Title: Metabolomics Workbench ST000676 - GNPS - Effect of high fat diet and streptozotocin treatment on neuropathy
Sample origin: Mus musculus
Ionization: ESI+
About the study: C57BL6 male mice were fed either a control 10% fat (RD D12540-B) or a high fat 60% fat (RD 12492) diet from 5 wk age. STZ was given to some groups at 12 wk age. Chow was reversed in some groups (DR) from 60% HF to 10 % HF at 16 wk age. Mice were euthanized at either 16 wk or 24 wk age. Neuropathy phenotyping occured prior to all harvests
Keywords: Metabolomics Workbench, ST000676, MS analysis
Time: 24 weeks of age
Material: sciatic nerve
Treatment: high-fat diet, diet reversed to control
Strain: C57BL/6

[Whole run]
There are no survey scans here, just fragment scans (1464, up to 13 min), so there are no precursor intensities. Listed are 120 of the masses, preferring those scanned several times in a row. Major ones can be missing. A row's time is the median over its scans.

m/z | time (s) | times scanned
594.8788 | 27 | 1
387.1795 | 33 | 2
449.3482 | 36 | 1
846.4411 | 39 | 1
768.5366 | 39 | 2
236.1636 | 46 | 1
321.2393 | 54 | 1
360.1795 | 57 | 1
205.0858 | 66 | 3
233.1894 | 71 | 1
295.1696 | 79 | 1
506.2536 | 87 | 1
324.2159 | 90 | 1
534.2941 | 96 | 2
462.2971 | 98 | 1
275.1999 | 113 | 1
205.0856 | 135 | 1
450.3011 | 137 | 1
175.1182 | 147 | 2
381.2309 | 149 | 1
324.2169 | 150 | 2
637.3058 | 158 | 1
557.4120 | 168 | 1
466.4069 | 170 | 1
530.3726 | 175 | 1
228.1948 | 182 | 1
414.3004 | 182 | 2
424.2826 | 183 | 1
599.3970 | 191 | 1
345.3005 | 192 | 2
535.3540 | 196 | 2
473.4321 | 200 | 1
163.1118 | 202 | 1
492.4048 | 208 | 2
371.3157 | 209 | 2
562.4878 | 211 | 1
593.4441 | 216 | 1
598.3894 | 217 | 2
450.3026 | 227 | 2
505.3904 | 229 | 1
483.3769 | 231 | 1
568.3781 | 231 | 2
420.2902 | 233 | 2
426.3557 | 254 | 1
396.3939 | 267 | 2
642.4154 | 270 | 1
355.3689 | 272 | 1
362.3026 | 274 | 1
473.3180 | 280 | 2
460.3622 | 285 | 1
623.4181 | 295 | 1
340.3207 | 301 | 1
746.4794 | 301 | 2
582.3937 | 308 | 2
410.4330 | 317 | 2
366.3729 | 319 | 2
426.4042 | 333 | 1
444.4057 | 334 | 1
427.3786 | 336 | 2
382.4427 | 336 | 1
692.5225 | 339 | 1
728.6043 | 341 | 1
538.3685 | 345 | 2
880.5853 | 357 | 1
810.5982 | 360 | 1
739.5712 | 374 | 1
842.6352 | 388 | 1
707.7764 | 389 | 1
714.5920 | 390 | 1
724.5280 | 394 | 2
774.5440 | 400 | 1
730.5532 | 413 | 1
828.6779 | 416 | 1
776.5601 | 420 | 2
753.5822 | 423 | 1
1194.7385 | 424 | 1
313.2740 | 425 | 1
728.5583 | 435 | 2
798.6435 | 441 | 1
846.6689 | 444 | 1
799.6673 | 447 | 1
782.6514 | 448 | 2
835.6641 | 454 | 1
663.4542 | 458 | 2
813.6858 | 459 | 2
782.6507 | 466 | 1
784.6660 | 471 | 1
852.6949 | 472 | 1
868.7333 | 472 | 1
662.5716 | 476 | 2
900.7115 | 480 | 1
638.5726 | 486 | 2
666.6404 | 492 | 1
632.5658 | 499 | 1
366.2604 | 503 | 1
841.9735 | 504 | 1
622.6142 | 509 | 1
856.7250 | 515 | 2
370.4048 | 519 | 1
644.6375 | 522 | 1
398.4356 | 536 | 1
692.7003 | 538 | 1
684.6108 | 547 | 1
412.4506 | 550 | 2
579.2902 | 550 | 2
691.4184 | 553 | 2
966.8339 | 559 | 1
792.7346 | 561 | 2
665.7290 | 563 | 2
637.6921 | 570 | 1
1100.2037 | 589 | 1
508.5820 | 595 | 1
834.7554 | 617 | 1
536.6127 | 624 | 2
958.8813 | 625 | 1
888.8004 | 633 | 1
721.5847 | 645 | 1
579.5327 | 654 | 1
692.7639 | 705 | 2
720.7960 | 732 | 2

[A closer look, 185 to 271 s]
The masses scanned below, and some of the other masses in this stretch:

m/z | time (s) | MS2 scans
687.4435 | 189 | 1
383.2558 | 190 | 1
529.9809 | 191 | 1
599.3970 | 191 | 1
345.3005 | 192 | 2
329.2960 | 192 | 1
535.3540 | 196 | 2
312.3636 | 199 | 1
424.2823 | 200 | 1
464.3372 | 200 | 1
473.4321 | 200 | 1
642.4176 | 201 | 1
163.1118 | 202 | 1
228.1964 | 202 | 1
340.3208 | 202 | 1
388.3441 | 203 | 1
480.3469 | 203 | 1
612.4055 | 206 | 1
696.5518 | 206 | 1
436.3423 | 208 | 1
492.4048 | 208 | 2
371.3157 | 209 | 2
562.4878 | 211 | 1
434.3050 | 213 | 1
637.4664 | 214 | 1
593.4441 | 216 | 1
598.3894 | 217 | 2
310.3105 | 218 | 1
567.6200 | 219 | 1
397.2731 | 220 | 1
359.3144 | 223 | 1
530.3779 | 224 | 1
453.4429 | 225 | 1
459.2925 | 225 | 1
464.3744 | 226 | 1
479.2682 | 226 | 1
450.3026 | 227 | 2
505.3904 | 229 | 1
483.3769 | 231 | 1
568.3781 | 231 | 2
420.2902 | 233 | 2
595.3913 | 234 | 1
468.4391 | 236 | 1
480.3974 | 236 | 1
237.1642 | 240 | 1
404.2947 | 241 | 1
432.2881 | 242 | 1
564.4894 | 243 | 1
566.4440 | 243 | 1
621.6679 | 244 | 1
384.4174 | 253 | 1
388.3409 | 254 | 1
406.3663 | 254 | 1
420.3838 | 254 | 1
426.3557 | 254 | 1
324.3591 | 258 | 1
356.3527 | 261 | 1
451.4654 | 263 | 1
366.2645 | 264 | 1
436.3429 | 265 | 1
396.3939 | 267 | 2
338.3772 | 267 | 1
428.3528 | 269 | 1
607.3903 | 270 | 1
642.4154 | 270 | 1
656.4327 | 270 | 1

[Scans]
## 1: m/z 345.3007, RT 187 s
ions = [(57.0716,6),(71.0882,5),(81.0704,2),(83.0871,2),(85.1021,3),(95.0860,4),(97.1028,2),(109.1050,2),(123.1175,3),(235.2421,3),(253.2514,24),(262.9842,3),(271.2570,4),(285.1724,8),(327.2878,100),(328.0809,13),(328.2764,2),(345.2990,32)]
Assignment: Tentatively the lipid MG 17:0 (C20H40O4, [M+H]+). A better scan would help confirm this.
Peaks:
- 253.2514 C17H33O+ loss of C3H8O3
- 327.2878 C20H39O3+ loss of H2O
- 345.2990 precursor

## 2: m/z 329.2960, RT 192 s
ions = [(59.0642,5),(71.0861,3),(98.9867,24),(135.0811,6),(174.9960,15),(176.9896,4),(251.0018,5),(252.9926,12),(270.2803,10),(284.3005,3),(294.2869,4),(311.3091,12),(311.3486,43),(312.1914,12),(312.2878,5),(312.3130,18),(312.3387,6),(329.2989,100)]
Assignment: Fragments with one fitting formula: 71.0861 C5H11+. No confident formula. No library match.

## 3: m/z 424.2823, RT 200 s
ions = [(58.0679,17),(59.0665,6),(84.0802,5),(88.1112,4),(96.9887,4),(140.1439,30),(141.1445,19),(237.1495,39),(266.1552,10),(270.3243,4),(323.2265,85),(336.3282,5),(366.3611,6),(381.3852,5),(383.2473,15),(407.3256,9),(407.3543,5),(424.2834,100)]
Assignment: Fragments with one fitting formula: 140.1439 C9H18N+, 88.1112 C5H14N+, 84.0802 C5H10N+. No confident formula. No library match.

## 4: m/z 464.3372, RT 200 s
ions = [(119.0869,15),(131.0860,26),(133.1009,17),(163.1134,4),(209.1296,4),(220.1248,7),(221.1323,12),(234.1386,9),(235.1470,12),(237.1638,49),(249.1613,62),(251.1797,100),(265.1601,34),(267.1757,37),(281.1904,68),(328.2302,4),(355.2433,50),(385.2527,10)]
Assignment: Tentative composition C27H46NO5+.

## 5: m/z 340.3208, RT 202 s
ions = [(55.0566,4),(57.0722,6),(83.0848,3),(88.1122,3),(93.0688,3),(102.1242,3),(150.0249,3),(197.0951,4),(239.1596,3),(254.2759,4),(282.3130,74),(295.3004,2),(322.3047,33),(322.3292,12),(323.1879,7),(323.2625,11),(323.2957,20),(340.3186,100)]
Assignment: Composition C21H42NO2+; not identified further.

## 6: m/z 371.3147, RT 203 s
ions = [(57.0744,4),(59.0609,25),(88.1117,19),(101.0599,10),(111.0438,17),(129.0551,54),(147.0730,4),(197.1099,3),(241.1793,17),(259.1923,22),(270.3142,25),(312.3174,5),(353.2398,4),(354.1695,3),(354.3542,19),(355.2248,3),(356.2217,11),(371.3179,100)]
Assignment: Likely formula C22H42O4 ([M+H]+, ion C22H43O4+).

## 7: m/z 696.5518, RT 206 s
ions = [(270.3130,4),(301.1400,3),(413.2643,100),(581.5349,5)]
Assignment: Tentative formulas, best first: C37H79NO8P+, score 0.12. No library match.

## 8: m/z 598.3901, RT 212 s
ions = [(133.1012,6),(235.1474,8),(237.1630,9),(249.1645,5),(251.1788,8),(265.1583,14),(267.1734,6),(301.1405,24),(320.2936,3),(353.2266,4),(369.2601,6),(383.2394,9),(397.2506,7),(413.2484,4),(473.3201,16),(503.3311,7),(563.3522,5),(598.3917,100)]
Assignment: Precursor loses H2O + NH3 to 563.3522. Fragments with one fitting formula: 133.1012 C10H13+. No confident formula. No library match.

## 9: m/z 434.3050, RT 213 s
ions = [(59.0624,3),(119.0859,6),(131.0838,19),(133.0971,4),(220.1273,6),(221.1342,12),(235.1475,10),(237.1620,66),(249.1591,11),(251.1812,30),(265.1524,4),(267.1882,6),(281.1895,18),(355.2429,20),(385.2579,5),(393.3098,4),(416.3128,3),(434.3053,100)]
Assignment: Fragments with one fitting formula: 133.0971 C5H13N2O2+, 119.0859 C9H11+. No confident formula. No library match.

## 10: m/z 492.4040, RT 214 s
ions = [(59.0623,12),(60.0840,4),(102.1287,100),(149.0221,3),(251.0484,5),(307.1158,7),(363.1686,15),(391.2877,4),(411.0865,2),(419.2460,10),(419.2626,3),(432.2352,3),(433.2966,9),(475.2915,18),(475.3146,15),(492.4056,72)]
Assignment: Tentative composition C30H54NO4+. A better scan would help confirm this.

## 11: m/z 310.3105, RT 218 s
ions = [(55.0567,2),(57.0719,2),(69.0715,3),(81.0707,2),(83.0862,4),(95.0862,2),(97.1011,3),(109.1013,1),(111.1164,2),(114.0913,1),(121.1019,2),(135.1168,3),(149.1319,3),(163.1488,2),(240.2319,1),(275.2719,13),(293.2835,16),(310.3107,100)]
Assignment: Composition C20H40NO+; not identified further. Class: Fatty Acyls.
Peaks:
- 81.0707 C6H9+
- 83.0862 C6H11+
- 95.0862 C7H11+
- 97.1011 C7H13+
- 109.1013 C8H13+
- 111.1164 C8H15+
- 114.0913 C6H12NO+
- 121.1019 C9H13+
- 135.1168 C10H15+
- 149.1319 C11H17+
- 163.1488 C12H19+
- 240.2319 C15H30NO+ loss of C5H10
- 275.2719 C20H35+ loss of H2O + NH3
- 293.2835 C20H37O+ loss of NH3
- 310.3107 precursor

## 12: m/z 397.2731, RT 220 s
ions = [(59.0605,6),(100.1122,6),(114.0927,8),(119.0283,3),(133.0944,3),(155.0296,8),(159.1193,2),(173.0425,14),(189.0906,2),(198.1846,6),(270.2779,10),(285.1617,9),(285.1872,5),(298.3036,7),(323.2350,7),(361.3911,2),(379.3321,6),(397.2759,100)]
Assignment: Fragments with one fitting formula: 100.1122 C6H14N+, 59.0605 C2H7N2+. No confident formula. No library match.

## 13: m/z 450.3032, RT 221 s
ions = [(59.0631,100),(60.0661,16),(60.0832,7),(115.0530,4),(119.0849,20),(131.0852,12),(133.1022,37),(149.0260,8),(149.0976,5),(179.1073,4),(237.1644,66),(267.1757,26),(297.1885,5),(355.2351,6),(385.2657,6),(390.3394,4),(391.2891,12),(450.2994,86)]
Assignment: Fragments with one fitting formula: 131.0852 C10H11+, 119.0849 C9H11+. No confident formula. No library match.

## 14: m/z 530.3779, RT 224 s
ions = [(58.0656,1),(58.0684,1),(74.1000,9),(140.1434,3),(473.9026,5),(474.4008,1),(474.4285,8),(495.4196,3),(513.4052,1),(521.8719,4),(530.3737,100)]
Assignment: Fragments with one fitting formula: 140.1434 C9H18N+, 58.0656 C3H8N+. No confident formula. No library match.

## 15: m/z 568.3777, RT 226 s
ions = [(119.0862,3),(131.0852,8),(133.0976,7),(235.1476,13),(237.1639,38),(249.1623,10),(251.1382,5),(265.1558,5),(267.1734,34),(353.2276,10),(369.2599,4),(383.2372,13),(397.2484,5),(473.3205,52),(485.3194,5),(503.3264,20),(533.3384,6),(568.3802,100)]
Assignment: Precursor loses H2O + NH3 to 533.3384. Fragments with one fitting formula: 131.0852 C10H11+, 119.0862 C9H11+. No confident formula. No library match.

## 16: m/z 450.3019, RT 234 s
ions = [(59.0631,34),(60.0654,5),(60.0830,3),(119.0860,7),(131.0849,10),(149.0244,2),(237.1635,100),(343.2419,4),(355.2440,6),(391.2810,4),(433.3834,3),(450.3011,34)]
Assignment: Fragments with one fitting formula: 131.0849 C10H11+, 119.0860 C9H11+. No confident formula. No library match.

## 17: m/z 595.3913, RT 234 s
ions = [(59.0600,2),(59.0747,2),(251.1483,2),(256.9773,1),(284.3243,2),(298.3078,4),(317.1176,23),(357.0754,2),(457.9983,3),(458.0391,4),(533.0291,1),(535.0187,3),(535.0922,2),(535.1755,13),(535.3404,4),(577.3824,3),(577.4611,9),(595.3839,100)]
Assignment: Precursor loses H2O to 577.3824. Fragments with one fitting formula: 59.0600 C2H7N2+. No confident formula. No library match.

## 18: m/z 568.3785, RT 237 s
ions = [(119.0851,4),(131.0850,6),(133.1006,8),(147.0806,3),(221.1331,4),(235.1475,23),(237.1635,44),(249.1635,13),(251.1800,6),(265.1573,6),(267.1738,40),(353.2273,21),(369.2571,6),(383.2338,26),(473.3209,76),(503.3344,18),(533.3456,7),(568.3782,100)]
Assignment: Fragments with one fitting formula: 133.1006 C10H13+, 131.0850 C10H11+, 119.0851 C9H11+. No confident formula. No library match.

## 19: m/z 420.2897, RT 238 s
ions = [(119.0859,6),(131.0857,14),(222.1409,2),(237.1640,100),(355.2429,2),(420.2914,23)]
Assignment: Tentative composition C28H38NO2+.
Peaks:
- 119.0859 C9H11+
- 131.0857 C10H11+
- 237.1640 C18H21+
- 420.2914 precursor

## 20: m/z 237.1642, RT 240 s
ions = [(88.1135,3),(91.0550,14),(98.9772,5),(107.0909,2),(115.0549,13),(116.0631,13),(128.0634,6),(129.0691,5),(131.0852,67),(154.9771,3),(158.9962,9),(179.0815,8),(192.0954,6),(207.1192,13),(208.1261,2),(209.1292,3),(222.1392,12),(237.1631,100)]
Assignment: Tentative composition C18H21+. May be an in-source fragment.
Peaks:
- 91.0550 C7H7+
- 115.0549 C9H7+
- 129.0691 C10H9+
- 131.0852 C10H11+
- 222.1392 C17H18+•
- 237.1631 precursor

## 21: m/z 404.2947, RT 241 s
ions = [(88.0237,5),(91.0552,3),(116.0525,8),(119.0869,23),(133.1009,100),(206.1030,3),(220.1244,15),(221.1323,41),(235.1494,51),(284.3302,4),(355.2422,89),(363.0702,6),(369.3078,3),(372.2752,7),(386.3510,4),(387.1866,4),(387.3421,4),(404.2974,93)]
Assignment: Tentative composition C28H38NO+.
Peaks:
- 133.1009 C10H13+
- 220.1244 C17H16+•
- 221.1323 C17H17+
- 235.1494 C18H19+
- 355.2422 C27H31+
- 404.2974 precursor

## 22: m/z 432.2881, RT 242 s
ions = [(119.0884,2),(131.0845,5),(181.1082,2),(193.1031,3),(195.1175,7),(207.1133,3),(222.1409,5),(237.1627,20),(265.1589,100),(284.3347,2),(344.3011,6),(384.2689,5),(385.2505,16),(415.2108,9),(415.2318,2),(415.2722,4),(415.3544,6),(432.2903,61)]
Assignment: Tentative formulas, best first: C29H38NO2+, score 0.30. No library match.

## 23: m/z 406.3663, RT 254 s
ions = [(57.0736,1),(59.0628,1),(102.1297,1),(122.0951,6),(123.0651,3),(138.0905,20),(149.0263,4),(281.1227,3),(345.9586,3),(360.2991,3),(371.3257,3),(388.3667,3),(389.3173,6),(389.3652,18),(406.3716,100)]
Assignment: Tentative formulas, best first: C26H48NO2+, score 0.25. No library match.

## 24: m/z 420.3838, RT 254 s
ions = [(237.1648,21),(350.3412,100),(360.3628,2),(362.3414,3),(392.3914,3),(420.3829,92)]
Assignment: Composition C27H50NO2+; not identified further.
Peaks:
- 350.3412 C23H44NO+ loss of C4H6O
- 420.3829 precursor

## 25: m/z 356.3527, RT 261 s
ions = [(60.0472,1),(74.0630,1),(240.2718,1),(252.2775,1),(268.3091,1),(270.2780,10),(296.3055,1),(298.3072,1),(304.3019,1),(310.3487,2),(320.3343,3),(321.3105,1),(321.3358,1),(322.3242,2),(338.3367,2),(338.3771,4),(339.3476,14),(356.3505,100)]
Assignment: Tentative composition C22H46NO2+.
Peaks:
- 270.2780 C17H36NO+ loss of C5H10O
- 310.3487 C21H44N+ loss of CH2O2
- 356.3505 precursor
Ranked candidates for C22H45NO2 [M+H]+:
- 3-hydroxyheptadecanoyl amylamine, CCCCCCCCCCCCCCC(O)CC(=O)NCCCCC (0.09)
- 6-(hexadecylamino)hexanoic acid, CCCCCCCCCCCCCCCCNCCCCCC(=O)O (0.05)
- 2-(hexadecylamino)-4-methylpentanoic acid, CCCCCCCCCCCCCCCCNC(CC(C)C)C(=O)O (0.04)
- not listed (0.82)

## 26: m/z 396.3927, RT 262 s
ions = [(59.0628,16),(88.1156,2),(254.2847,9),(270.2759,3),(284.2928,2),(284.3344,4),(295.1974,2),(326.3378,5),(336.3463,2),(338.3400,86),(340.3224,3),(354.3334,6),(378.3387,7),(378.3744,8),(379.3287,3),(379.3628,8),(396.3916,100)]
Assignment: Tentative formulas, best first: C24H50N3O+, score 0.46. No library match.

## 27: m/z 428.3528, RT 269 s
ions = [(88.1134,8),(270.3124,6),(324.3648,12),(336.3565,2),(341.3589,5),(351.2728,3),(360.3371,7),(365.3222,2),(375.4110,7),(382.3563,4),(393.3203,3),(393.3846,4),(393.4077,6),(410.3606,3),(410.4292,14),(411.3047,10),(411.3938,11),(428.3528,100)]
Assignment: No confident formula. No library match.

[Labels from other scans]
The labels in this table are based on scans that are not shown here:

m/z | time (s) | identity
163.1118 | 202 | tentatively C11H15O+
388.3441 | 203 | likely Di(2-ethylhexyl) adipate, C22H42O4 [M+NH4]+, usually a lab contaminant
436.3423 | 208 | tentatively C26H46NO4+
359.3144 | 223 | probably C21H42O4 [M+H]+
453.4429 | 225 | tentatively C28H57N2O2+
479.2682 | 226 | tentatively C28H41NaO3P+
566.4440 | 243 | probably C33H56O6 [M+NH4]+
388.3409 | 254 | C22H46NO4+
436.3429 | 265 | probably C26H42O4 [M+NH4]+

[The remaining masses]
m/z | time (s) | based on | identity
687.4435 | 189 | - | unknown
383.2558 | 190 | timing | probably [M+K]+ of the molecule that gives 345.3005 (tentatively MG 17:0)
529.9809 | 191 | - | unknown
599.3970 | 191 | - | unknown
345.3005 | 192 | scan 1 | tentatively MG 17:0, C20H40O4 [M+H]+
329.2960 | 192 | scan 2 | unknown
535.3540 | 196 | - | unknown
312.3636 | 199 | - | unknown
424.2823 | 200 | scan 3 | unknown
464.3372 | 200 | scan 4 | tentatively C27H46NO5+
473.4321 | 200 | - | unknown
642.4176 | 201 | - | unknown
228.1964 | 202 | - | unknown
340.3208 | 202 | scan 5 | probably C21H42NO2+
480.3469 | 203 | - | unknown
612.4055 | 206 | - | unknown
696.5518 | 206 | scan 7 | unknown
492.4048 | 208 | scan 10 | tentatively C30H54NO4+
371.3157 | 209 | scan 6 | probably C22H42O4 [M+H]+
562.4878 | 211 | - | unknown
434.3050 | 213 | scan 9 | unknown
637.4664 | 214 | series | probably an ethoxylated polymer, in a series 44.026 Da apart in neutral mass
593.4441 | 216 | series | probably an ethoxylated polymer, in a series 44.026 Da apart in neutral mass
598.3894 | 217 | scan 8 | unknown
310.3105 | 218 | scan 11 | C20H40NO+
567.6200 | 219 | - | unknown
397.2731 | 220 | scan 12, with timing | probably [M+K]+ of the molecule that gives 359.3144 (C21H42O4)
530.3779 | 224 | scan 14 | unknown
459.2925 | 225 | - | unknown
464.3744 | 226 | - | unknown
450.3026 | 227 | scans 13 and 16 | unknown
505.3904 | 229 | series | probably an ethoxylated polymer, in a series 44.026 Da apart in neutral mass
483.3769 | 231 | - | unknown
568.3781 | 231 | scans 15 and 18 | unknown
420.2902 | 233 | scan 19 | tentatively C28H38NO2+
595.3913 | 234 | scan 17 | unknown
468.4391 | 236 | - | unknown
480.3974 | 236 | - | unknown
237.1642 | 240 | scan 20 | tentatively C18H21+
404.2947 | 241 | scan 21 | tentatively C28H38NO+
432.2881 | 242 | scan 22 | unknown
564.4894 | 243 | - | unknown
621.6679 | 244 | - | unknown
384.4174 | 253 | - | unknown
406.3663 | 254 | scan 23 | unknown
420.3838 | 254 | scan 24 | C27H50NO2+
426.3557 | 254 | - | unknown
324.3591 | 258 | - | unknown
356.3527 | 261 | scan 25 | tentatively C22H46NO2+
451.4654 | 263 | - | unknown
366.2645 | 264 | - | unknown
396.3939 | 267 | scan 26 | unknown
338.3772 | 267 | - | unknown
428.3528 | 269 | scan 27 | unknown
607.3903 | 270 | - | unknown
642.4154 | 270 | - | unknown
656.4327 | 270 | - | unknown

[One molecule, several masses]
- At 192 s, 2 masses probably come from one molecule, tentatively MG 17:0 (C20H40O4): 345.3005 [M+H]+ and 383.2558 [M+K]+.
- At 223 s, 2 masses probably come from one molecule, C21H42O4: 359.3144 [M+H]+ and 397.2731 [M+K]+.